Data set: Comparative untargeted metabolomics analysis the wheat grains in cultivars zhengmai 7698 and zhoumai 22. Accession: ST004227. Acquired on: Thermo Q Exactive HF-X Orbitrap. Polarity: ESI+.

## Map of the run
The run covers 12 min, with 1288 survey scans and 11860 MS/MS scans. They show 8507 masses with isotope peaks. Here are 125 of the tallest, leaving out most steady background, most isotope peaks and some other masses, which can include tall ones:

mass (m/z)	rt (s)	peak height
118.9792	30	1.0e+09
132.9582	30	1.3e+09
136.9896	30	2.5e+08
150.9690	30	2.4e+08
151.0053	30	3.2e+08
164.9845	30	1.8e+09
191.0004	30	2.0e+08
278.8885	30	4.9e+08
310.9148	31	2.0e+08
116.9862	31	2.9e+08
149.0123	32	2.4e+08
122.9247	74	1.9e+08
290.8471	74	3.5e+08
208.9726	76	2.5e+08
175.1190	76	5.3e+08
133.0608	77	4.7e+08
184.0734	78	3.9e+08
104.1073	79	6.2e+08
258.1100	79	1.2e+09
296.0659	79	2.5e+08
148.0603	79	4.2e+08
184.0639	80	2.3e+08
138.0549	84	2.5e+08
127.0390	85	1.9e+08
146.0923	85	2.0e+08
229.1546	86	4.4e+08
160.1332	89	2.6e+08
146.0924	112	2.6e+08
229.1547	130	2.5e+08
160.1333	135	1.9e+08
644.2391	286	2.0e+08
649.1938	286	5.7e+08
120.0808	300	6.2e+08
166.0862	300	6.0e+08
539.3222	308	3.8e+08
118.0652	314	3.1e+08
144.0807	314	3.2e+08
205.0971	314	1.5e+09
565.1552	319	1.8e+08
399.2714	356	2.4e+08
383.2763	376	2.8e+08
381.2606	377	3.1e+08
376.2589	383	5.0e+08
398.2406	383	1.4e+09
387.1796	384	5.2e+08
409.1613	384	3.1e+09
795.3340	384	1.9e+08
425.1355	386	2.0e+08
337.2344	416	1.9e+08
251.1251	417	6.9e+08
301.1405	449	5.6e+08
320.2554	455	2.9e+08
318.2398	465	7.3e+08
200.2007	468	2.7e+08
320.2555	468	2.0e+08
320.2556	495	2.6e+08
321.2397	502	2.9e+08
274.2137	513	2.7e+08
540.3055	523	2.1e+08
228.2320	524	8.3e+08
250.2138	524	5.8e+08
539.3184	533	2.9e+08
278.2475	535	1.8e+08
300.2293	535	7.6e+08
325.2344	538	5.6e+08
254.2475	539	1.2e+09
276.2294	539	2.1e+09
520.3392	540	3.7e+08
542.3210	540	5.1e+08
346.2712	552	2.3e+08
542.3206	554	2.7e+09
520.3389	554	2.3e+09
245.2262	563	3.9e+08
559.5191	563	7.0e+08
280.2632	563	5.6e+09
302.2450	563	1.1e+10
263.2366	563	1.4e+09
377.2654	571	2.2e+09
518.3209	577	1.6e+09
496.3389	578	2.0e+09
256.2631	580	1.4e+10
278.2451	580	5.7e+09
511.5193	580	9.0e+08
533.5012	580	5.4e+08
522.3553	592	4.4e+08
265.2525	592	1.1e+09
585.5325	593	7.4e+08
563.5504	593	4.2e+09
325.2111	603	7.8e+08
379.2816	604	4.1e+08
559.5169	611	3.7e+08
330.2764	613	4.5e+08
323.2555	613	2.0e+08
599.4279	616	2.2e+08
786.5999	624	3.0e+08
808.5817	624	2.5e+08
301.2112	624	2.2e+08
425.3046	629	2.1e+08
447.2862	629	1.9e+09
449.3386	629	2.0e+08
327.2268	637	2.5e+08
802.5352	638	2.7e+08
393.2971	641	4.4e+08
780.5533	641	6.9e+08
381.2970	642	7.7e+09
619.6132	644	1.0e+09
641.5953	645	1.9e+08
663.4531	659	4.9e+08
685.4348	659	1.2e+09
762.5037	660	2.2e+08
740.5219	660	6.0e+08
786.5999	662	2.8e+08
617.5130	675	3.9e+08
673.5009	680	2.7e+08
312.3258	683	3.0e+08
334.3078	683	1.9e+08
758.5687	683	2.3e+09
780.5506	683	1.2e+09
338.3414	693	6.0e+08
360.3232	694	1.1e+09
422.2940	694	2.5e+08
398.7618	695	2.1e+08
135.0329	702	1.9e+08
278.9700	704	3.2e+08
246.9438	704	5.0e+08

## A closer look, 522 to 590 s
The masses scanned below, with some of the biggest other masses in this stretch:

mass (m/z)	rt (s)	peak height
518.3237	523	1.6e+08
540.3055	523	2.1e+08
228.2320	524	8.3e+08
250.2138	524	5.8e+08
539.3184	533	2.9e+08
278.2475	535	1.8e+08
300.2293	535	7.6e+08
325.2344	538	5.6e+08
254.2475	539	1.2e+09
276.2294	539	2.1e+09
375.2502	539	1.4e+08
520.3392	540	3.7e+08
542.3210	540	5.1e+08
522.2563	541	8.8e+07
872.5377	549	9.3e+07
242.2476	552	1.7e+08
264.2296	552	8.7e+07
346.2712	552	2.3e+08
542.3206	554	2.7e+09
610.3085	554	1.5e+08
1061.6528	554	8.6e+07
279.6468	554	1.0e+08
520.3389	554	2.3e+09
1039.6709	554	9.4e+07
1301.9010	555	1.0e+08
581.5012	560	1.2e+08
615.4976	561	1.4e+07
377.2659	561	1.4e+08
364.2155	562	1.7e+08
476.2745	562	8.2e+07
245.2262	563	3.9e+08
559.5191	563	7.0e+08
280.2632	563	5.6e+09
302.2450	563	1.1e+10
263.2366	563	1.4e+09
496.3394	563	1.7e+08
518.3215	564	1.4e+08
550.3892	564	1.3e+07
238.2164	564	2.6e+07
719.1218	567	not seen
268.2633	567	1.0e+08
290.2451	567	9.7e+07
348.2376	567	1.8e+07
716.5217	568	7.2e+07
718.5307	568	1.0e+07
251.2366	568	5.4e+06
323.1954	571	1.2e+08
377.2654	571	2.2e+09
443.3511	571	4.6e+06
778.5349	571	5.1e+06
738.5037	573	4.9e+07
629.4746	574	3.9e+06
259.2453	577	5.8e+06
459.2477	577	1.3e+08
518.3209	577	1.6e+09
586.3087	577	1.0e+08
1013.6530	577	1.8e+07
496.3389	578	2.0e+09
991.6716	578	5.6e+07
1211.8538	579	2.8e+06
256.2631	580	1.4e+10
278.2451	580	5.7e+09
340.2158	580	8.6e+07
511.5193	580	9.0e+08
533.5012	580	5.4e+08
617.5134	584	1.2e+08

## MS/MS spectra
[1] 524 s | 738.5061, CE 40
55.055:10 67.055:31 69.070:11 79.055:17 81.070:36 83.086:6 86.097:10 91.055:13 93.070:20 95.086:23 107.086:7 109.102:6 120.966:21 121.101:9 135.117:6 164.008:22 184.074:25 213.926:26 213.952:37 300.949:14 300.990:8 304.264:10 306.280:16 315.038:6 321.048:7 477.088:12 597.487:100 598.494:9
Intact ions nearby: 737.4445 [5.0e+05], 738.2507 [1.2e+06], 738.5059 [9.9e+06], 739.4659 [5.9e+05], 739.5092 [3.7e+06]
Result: Tentative composition C41H73NO8P+.

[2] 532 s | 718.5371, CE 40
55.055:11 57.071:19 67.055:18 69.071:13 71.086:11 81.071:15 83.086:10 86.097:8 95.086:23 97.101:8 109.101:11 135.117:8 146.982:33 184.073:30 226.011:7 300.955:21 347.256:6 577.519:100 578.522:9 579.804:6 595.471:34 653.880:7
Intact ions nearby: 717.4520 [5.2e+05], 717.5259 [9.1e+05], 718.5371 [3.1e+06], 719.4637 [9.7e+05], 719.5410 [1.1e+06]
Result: Composition C39H77NO8P+; not identified further. Estimated probability 0.99. Likely class: Glycerophospholipids.
Peaks: 55.055 C4H7+ | 57.071 C4H9+ | 67.055 C5H7+ | 69.071 C5H9+ | 71.086 C5H11+ | 81.071 C6H9+ | 83.086 C6H11+ | 86.097 C5H12N+ | 95.086 C7H11+ | 97.101 C7H13+ | 109.101 C8H13+ | 135.117 C10H15+ | 184.073 C5H15NO4P+ | 226.011 C5H9NO7P+ | 577.519 C37H69O4+ (loss of C2H8NO4P) | 595.471 C32H68O7P+ (loss of C7H9NO)

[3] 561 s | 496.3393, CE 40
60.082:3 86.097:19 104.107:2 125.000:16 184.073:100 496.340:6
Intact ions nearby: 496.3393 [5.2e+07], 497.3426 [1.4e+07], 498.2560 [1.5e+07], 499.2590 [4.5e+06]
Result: [M+H]+ of LPC 16:0, C24H50NO7P (rule-based lipid annotation).
Peaks: 86.097 C5H12N+ | 125.000 C2H6O4P+ | 184.073 C5H15NO4P+ | 496.340 precursor

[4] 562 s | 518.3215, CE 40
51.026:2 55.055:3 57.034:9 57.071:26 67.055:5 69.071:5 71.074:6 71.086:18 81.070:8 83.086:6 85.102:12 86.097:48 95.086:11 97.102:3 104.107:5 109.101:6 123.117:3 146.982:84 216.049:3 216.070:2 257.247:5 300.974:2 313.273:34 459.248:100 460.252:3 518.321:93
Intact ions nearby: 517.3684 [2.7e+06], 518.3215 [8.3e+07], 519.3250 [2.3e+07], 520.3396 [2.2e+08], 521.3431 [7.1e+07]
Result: Elutes with scan 3, and the two masses fit one molecule, C24H50NO7P, as [M+H]+ there and [M+Na]+ here. The ion is then C24H50NNaO7P+.
Peaks: 57.034 C3H5O+ | 57.071 C4H9+ | 67.055 C5H7+ | 69.071 C5H9+ | 71.086 C5H11+ | 81.070 C6H9+ | 83.086 C6H11+ | 85.102 C6H13+ | 86.097 C5H12N+ | 95.086 C7H11+ | 104.107 C5H14NO+ | 109.101 C8H13+ | 146.982 C2H5NaO4P+ | 313.273 C19H37O3+ | 459.248 C21H41NaO7P+ (loss of C3H9N) | 518.321 precursor

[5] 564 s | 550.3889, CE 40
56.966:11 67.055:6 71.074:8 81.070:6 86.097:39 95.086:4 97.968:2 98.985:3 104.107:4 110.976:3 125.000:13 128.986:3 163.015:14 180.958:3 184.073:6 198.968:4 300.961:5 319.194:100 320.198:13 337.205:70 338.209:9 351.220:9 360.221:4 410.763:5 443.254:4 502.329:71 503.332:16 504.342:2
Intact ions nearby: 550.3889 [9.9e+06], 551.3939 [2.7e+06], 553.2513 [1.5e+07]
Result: Low-mass fragments fit 86.097 C5H12N+, 81.070 C6H9+, 67.055 C5H7+. No formula scored well. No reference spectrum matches.

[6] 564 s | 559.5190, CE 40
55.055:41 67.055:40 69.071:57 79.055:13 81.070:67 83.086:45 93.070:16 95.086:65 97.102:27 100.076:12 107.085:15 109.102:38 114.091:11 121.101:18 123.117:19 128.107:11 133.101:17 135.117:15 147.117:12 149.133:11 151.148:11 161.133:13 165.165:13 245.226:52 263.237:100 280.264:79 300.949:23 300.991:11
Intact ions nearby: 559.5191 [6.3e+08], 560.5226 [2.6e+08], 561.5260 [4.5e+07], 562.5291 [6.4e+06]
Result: Composition C36H67N2O2+; not identified further. Estimated probability 0.99. Likely class: Fatty Acyls.
Peaks: 55.055 C4H7+ | 67.055 C5H7+ | 69.071 C5H9+ | 79.055 C6H7+ | 81.070 C6H9+ | 83.086 C6H11+ | 93.070 C7H9+ | 95.086 C7H11+ | 97.102 C7H13+ | 100.076 C5H10NO+ | 107.085 C8H11+ | 109.102 C8H13+ | 114.091 C6H12NO+ | 121.101 C9H13+ | 123.117 C9H15+ | 128.107 C7H14NO+ | 133.101 C10H13+ | 135.117 C10H15+ | 147.117 C11H15+ | 149.133 C11H17+ | 151.148 C11H19+ | 161.133 C12H17+ | 165.165 C12H21+ | 245.226 C18H29+ | 263.237 C18H31O+ | 280.264 C18H34NO+

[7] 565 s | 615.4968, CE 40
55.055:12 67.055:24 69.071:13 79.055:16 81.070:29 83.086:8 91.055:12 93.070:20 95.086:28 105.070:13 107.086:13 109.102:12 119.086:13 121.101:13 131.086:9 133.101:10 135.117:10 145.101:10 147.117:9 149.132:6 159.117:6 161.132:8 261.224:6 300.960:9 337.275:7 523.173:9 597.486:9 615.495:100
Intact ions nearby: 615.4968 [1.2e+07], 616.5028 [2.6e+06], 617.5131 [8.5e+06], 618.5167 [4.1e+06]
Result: Level 3: related to DG 36:6, with +H2 (+2.0157 Da). Likely C39H66O5, observed as [M+H]+. Reads as two more hydrogens (a reduced form). The scaffold is a hypothesis.
Peaks: 55.055 C4H7+ | 67.055 C5H7+ | 69.071 C5H9+ | 79.055 C6H7+ | 81.070 C6H9+ | 83.086 C6H11+ | 91.055 C7H7+ | 93.070 C7H9+ | 95.086 C7H11+ | 105.070 C8H9+ | 107.086 C8H11+ | 109.102 C8H13+ | 119.086 C9H11+ | 121.101 C9H13+ | 131.086 C10H11+ | 133.101 C10H13+ | 135.117 C10H15+ | 145.101 C11H13+ | 147.117 C11H15+ | 149.132 C11H17+ | 159.117 C12H15+ | 337.275 C21H37O3+ | 615.495 precursor

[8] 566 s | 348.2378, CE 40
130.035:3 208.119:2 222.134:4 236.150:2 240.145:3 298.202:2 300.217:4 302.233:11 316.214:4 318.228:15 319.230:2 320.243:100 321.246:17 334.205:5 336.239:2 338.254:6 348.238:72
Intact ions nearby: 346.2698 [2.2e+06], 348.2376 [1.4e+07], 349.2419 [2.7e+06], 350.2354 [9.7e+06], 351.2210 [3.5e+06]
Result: Formula only (level 4): ion C17H34NO6+; adduct uncertain.
Peaks: 300.217 C16H30NO4+ (loss of CH4O2) | 302.233 C16H32NO4+ (loss of CH2O2) | 316.214 C16H30NO5+ (loss of CH4O) | 318.228 C16H32NO5+ (loss of CH2O) | 320.243 C16H34NO5+ (loss of CO) | 348.238 precursor

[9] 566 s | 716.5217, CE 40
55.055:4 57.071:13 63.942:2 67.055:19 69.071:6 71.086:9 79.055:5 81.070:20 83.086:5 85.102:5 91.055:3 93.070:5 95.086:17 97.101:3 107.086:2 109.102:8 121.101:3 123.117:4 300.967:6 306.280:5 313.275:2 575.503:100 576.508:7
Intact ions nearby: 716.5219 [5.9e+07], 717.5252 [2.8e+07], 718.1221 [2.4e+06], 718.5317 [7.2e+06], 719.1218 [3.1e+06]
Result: PE 34:2, C39H74NO8P, [M+H]+; phosphatidylethanolamine by its class-specific fragments.
Peaks: 57.071 C4H9+ | 67.055 C5H7+ | 69.071 C5H9+ | 71.086 C5H11+ | 79.055 C6H7+ | 81.070 C6H9+ | 83.086 C6H11+ | 85.102 C6H13+ | 93.070 C7H9+ | 95.086 C7H11+ | 109.102 C8H13+ | 123.117 C9H15+ | 306.280 C20H36NO+ | 575.503 C37H67O4+ (loss of C2H8NO4P)

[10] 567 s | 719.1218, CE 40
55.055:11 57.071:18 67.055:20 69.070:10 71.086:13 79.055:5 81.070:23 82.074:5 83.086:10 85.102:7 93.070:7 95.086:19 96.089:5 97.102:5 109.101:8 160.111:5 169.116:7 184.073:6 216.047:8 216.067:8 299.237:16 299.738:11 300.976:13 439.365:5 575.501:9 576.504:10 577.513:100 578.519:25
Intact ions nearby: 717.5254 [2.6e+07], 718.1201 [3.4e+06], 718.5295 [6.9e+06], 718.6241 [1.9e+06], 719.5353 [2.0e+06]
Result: Low-mass fragments fit 109.101 C8H13+, 97.102 C7H13+, 95.086 C7H11+, 93.070 C7H9+, 85.102 C6H13+, 83.086 C6H11+, 81.070 C6H9+, 71.086 C5H11+, 69.070 C5H9+, 67.055 C5H7+, 57.071 C4H9+, 55.055 C4H7+. No formula scored well. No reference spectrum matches.

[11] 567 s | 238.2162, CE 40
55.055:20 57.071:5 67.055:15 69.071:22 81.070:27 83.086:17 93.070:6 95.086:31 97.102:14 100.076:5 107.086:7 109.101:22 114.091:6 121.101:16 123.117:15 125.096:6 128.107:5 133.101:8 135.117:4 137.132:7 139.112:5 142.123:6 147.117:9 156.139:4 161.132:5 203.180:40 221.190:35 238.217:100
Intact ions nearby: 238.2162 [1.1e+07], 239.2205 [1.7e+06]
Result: Composition C15H28NO+; not identified further. Estimated probability 0.97.
Peaks: 55.055 C4H7+ (loss of C11H21NO) | 57.071 C4H9+ (loss of C11H19NO) | 67.055 C5H7+ (loss of C10H21NO) | 69.071 C5H9+ (loss of C10H19NO) | 81.070 C6H9+ (loss of C9H19NO) | 83.086 C6H11+ (loss of C9H17NO) | 93.070 C7H9+ (loss of C8H19NO) | 95.086 C7H11+ (loss of C8H17NO) | 97.102 C7H13+ (loss of C8H15NO) | 100.076 C5H10NO+ (loss of C10H18) | 107.086 C8H11+ (loss of C7H17NO) | 109.101 C8H13+ (loss of C7H15NO) | 114.091 C6H12NO+ (loss of C9H16) | 121.101 C9H13+ (loss of C6H15NO) | 123.117 C9H15+ (loss of C6H13NO) | 125.096 C8H13O+ (loss of C7H15N) | 128.107 C7H14NO+ (loss of C8H14) | 135.117 C10H15+ (loss of C5H13NO) | 137.132 C10H17+ (loss of C5H11NO) | 139.112 C9H15O+ (loss of C6H13N) | 142.123 C8H16NO+ (loss of C7H12) | 156.139 C9H18NO+ (loss of C6H10) | 161.132 C12H17+ | 203.180 C15H23+ (loss of H2O + NH3) | 221.190 C15H25O+ (loss of NH3) | 238.217 precursor

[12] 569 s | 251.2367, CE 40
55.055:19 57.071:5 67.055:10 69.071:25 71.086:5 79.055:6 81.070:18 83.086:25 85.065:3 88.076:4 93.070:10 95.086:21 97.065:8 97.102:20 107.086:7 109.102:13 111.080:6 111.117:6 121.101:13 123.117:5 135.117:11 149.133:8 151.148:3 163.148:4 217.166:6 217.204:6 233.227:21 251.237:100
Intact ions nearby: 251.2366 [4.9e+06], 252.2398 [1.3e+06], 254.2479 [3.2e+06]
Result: Composition C17H31O+; not identified further. Estimated probability 1.00.
Peaks: 55.055 C4H7+ (loss of C13H24O) | 57.071 C4H9+ (loss of C13H22O) | 67.055 C5H7+ (loss of C12H24O) | 69.071 C5H9+ (loss of C12H22O) | 71.086 C5H11+ (loss of C12H20O) | 79.055 C6H7+ (loss of C11H24O) | 81.070 C6H9+ (loss of C11H22O) | 83.086 C6H11+ (loss of C11H20O) | 85.065 C5H9O+ (loss of C12H22) | 93.070 C7H9+ (loss of C10H22O) | 95.086 C7H11+ (loss of C10H20O) | 97.065 C6H9O+ (loss of C11H22) | 97.102 C7H13+ (loss of C10H18O) | 107.086 C8H11+ (loss of C9H20O) | 109.102 C8H13+ (loss of C9H18O) | 111.080 C7H11O+ (loss of C10H20) | 111.117 C8H15+ (loss of C9H16O) | 121.101 C9H13+ (loss of C8H18O) | 123.117 C9H15+ (loss of C8H16O) | 135.117 C10H15+ (loss of C7H16O) | 149.133 C11H17+ (loss of C6H14O) | 151.148 C11H19+ (loss of C6H12O) | 163.148 C12H19+ (loss of C5H12O) | 233.227 C17H29+ (loss of H2O) | 251.237 precursor

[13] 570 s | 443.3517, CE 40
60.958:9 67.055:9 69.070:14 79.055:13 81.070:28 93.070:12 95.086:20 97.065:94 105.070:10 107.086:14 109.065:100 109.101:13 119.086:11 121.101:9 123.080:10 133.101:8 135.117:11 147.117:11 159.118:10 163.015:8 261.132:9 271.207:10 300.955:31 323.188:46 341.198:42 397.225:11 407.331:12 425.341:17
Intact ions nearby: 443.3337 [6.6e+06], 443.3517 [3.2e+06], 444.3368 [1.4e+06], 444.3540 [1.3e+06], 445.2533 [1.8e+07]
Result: Ion C29H47O3+, likely [M+H]+ of C29H46O3; structure open. Estimated probability 0.99. Likely class: Steroids and steroid derivatives.
Peaks: 67.055 C5H7+ | 69.070 C5H9+ | 79.055 C6H7+ | 81.070 C6H9+ | 93.070 C7H9+ | 95.086 C7H11+ | 97.065 C6H9O+ | 105.070 C8H9+ | 107.086 C8H11+ | 109.065 C7H9O+ | 109.101 C8H13+ | 119.086 C9H11+ | 121.101 C9H13+ | 123.080 C8H11O+ | 133.101 C10H13+ | 135.117 C10H15+ | 147.117 C11H15+ | 159.118 C12H15+ | 271.207 C19H27O+ (loss of C10H20O2) | 407.331 C29H43O+ (loss of 2 H2O) | 425.341 C29H45O2+ (loss of H2O)

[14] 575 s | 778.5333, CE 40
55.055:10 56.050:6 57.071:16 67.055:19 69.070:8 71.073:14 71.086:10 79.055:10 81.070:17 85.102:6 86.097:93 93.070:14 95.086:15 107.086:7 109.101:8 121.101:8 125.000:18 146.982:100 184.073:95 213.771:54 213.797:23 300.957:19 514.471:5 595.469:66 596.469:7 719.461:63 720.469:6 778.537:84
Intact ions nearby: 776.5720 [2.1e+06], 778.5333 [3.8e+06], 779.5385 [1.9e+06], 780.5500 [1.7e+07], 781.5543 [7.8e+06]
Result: Composition C42H78NNaO8P+; not identified further. Estimated probability 0.97. Likely class: Glycerophospholipids.
Peaks: 55.055 C4H7+ | 56.050 C3H6N+ | 57.071 C4H9+ | 67.055 C5H7+ | 69.070 C5H9+ | 71.086 C5H11+ | 79.055 C6H7+ | 81.070 C6H9+ | 85.102 C6H13+ | 86.097 C5H12N+ | 93.070 C7H9+ | 95.086 C7H11+ | 107.086 C8H11+ | 109.101 C8H13+ | 121.101 C9H13+ | 146.982 C2H5NaO4P+ | 719.461 C39H69NaO8P+ (loss of C3H9N) | 778.537 precursor

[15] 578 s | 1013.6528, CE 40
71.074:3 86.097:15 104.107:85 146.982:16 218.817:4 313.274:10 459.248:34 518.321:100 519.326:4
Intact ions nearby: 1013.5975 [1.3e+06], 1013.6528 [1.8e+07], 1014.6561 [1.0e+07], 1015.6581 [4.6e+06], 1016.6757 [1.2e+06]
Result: Composition C48H100N2NaO14P2+; not identified further. Estimated probability 0.99. Likely class: Glycerophospholipids.
Peaks: 86.097 C5H12N+ | 104.107 C5H14NO+ | 146.982 C2H5NaO4P+

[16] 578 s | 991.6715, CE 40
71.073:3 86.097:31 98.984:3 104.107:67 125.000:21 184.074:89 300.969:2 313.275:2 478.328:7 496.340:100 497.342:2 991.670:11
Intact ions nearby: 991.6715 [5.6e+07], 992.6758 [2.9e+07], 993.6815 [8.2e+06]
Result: Composition C48H101N2O14P2+; not identified further. Estimated probability 0.98. Likely class: Glycerophospholipids.
Peaks: 86.097 C5H12N+ | 104.107 C5H14NO+ | 125.000 C2H6O4P+ | 184.074 C5H15NO4P+ | 478.328 C24H49NO6P+ | 991.670 precursor

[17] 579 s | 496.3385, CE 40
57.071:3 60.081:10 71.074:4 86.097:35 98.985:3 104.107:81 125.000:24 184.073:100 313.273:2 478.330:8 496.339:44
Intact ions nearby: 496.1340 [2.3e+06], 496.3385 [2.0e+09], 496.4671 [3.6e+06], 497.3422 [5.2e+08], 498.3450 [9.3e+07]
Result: lysophosphatidylcholine; LPC 16:0; C24H50NO7P; [M+H]+.
Peaks: 60.081 C3H10N+ | 86.097 C5H12N+ | 104.107 C5H14NO+ | 125.000 C2H6O4P+ | 184.073 C5H15NO4P+ | 478.330 C24H49NO6P+ (loss of H2O) | 496.339 precursor

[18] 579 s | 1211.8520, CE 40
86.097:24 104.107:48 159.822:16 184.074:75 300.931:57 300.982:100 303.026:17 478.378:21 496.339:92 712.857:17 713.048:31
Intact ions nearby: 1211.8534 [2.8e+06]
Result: Low-mass fragments fit 104.107 C5H14NO+, 86.097 C5H12N+. No formula scored well. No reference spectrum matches.

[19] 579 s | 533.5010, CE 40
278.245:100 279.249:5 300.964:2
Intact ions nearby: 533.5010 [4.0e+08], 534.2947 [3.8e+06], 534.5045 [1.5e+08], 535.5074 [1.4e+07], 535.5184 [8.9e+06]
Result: Composition C32H66N2NaO2+; not identified further. Another ion of the same compound would help confirm this. Estimated probability 0.98.
Peaks: 278.245 C16H33NNaO+

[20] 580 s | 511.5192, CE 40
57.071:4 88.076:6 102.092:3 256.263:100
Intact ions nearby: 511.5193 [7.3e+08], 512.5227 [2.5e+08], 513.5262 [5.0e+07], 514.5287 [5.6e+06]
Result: Composition C32H67N2O2+; not identified further. Estimated probability 1.00. Likely class: Fatty Acyls.
Peaks: 88.076 C4H10NO+ | 256.263 C16H34NO+

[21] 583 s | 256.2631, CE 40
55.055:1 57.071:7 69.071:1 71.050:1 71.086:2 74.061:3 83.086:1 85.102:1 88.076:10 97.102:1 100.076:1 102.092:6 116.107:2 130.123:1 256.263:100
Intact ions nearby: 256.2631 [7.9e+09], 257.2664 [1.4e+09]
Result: [M+H]+ of Palmitamide (C16H33NO); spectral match. C(CCCCCCCC)CCCCCCC(N)=O Branching and double-bond position are not determined by this spectrum. Belongs to Fatty Acyls.
Peaks: 55.055 C4H7+ | 57.071 C4H9+ (loss of C12H25NO) | 69.071 C5H9+ (loss of C11H25NO) | 71.050 C4H7O+ (loss of C12H27N) | 71.086 C5H11+ (loss of C11H23NO) | 74.061 C3H8NO+ (loss of C13H26) | 83.086 C6H11+ (loss of C10H23NO) | 85.102 C6H13+ (loss of C10H21NO) | 88.076 C4H10NO+ (loss of C12H24) | 97.102 C7H13+ (loss of C9H21NO) | 100.076 C5H10NO+ (loss of C11H24) | 102.092 C5H12NO+ (loss of C11H22) | 116.107 C6H14NO+ (loss of C10H20) | 130.123 C7H16NO+ (loss of C9H18) | 256.263 precursor

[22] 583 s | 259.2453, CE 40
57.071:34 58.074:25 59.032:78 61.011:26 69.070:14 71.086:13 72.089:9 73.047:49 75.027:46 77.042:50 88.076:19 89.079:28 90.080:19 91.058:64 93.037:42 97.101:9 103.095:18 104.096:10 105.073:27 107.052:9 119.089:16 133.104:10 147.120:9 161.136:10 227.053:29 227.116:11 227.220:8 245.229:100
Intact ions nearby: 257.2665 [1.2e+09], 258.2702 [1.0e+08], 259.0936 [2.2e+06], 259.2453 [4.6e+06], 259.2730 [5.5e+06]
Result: Low-mass fragments fit 71.086 C5H11+, 57.071 C4H9+. No formula scored well. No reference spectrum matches. The spectrum may be mixed.

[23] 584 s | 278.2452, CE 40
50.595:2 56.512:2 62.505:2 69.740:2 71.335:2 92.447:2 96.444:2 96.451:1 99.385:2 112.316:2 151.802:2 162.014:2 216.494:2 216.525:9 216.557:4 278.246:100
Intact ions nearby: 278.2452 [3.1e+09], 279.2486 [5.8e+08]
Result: Comes out with scan 21, and the two masses fit one molecule, C16H33NO, as [M+H]+ there and [M+Na]+ here. The ion is then C16H33NNaO+.

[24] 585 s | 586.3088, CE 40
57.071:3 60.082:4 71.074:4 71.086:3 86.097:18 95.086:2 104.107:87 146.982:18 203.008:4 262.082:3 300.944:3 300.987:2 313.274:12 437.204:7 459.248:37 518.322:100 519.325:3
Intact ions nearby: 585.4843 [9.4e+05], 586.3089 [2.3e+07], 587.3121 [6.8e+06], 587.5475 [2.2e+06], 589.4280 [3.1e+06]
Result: Low-mass fragments fit 104.107 C5H14NO+, 86.097 C5H12N+. No formula scored well. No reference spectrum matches.

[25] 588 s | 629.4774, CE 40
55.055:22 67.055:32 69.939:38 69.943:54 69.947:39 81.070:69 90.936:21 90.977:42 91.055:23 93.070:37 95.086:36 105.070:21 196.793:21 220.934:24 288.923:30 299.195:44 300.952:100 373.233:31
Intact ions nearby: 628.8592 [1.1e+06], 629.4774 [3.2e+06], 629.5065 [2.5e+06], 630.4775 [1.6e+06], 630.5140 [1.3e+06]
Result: Tentative composition C37H66NaO6+. This scan alone may not settle the call. The spectrum may be mixed.

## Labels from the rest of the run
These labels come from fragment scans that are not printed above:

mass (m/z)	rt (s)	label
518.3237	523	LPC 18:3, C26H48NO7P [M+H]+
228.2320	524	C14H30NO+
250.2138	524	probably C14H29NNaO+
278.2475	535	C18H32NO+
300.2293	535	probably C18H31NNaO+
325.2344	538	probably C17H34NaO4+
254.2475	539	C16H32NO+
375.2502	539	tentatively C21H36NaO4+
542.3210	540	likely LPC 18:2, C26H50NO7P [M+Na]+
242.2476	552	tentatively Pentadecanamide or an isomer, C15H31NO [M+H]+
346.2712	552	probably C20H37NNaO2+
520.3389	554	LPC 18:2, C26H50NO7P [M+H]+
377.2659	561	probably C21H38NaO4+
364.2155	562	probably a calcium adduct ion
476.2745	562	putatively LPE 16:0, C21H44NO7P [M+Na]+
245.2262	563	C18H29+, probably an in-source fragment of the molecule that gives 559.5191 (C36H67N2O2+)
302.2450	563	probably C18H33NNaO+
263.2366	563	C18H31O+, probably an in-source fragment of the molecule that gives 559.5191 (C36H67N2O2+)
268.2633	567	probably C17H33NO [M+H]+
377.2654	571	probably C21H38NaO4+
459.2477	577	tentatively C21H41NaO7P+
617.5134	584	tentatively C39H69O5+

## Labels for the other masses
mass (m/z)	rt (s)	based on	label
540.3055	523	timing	probably [M+Na]+ of the molecule that gives 518.3237 (LPC 18:3)
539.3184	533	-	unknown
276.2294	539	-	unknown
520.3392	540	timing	probably [M+H]+ of the molecule that gives 542.3210 (likely LPC 18:2)
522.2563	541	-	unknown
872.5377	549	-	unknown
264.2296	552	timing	probably [M+Na]+ of the molecule that gives 242.2476 (tentatively Pentadecanamide or an isomer)
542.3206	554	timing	probably [M+Na]+ of the molecule that gives 520.3389 (LPC 18:2)
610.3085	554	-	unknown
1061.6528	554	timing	probably [2M+Na]+ of the molecule that gives 520.3389 (LPC 18:2)
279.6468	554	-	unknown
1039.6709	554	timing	probably [2M+H]+ of the molecule that gives 520.3389 (LPC 18:2)
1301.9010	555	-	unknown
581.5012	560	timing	probably [2M+Na]+ of the molecule that gives 302.2450 (C18H33NO)
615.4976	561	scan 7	probably C39H66O5 [M+H]+
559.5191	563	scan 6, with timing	probably [2M+H]+ of the molecule that gives 302.2450 (C18H33NO)
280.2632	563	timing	probably [M+H]+ of the molecule that gives 302.2450 (C18H33NO)
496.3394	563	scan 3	LPC 16:0, C24H50NO7P [M+H]+
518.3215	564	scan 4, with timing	probably [M+Na]+ of the molecule that gives 496.3394 (LPC 16:0)
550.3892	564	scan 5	unknown
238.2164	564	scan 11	C15H28NO+
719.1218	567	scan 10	unknown
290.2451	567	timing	probably [M+Na]+ of the molecule that gives 268.2633 (C17H33NO)
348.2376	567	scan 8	C17H34NO6+
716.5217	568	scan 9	PE 34:2, C39H74NO8P [M+H]+
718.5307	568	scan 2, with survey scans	probably an isotope peak of 716.5217, and not the ion that its scan alone suggests
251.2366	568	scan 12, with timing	probably [M+H-NH3]+ of the molecule that gives 268.2633 (C17H33NO)
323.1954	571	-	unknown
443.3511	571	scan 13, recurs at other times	probably C29H46O3 [M+H]+ (perhaps background, or a peak's tail)
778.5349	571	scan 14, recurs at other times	C42H78NNaO8P+ (perhaps background, or a peak's tail)
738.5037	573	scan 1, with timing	tentatively C41H73NO8P+, though it may just be [M+Na]+ of the molecule that gives 716.5217 (PE 34:2)
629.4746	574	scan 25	tentatively C37H66NaO6+ (the spectrum may be mixed)
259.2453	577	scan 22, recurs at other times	unknown (perhaps background, or a peak's tail)
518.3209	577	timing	probably [M+Na]+ of the molecule that gives 496.3389 (LPC 16:0)
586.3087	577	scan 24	unknown
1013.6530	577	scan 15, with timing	probably [2M+Na]+ of the molecule that gives 496.3389 (LPC 16:0)
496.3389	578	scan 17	LPC 16:0, C24H50NO7P [M+H]+
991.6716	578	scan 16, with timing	probably [2M+H]+ of the molecule that gives 496.3389 (LPC 16:0)
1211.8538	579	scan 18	unknown
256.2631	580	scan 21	putatively Palmitamide or an isomer, C16H33NO [M+H]+, usually a lab contaminant
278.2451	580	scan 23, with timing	probably [M+Na]+ of the molecule that gives 256.2631 (putatively Palmitamide or an isomer), usually a lab contaminant
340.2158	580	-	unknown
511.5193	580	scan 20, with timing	probably [2M+H]+ of the molecule that gives 256.2631 (putatively Palmitamide or an isomer), usually a lab contaminant
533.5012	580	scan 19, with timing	probably [2M+Na]+ of the molecule that gives 256.2631 (putatively Palmitamide or an isomer), usually a lab contaminant

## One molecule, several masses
- At 523 s, 2 masses probably come from one molecule, LPC 18:3 (C26H48NO7P): 518.3237 [M+H]+ and 540.3055 [M+Na]+.
- At 540 s, 2 masses probably come from one molecule, likely LPC 18:2 (C26H50NO7P): 542.3210 [M+Na]+ and 520.3392 [M+H]+.
- At 552 s, 2 masses probably come from one molecule, tentatively Pentadecanamide or an isomer (C15H31NO): 242.2476 [M+H]+ and 264.2296 [M+Na]+.
- At 554 s, 4 masses probably come from one molecule, LPC 18:2 (C26H50NO7P): 520.3389 [M+H]+, 542.3206 [M+Na]+, 1039.6709 [2M+H]+ and 1061.6528 [2M+Na]+.
- At 563 s, 4 masses probably come from one molecule, C18H33NO: 302.2450 [M+Na]+, 280.2632 [M+H]+, 559.5191 [2M+H]+ and 581.5012 [2M+Na]+.
- At 563 s, 2 masses probably come from one molecule, LPC 16:0 (C24H50NO7P): 496.3394 [M+H]+ and 518.3215 [M+Na]+.
- At 567 s, 3 masses probably come from one molecule, C17H33NO: 268.2633 [M+H]+, 290.2451 [M+Na]+ and 251.2366 [M+H-NH3]+.
- At 578 s, 4 masses probably come from one molecule, LPC 16:0 (C24H50NO7P): 496.3389 [M+H]+, 518.3209 [M+Na]+, 991.6716 [2M+H]+ and 1013.6530 [2M+Na]+.
- At 580 s, 4 masses probably come from one molecule, putatively Palmitamide or an isomer (C16H33NO), usually a lab contaminant: 256.2631 [M+H]+, 278.2451 [M+Na]+, 511.5193 [2M+H]+ and 533.5012 [2M+Na]+.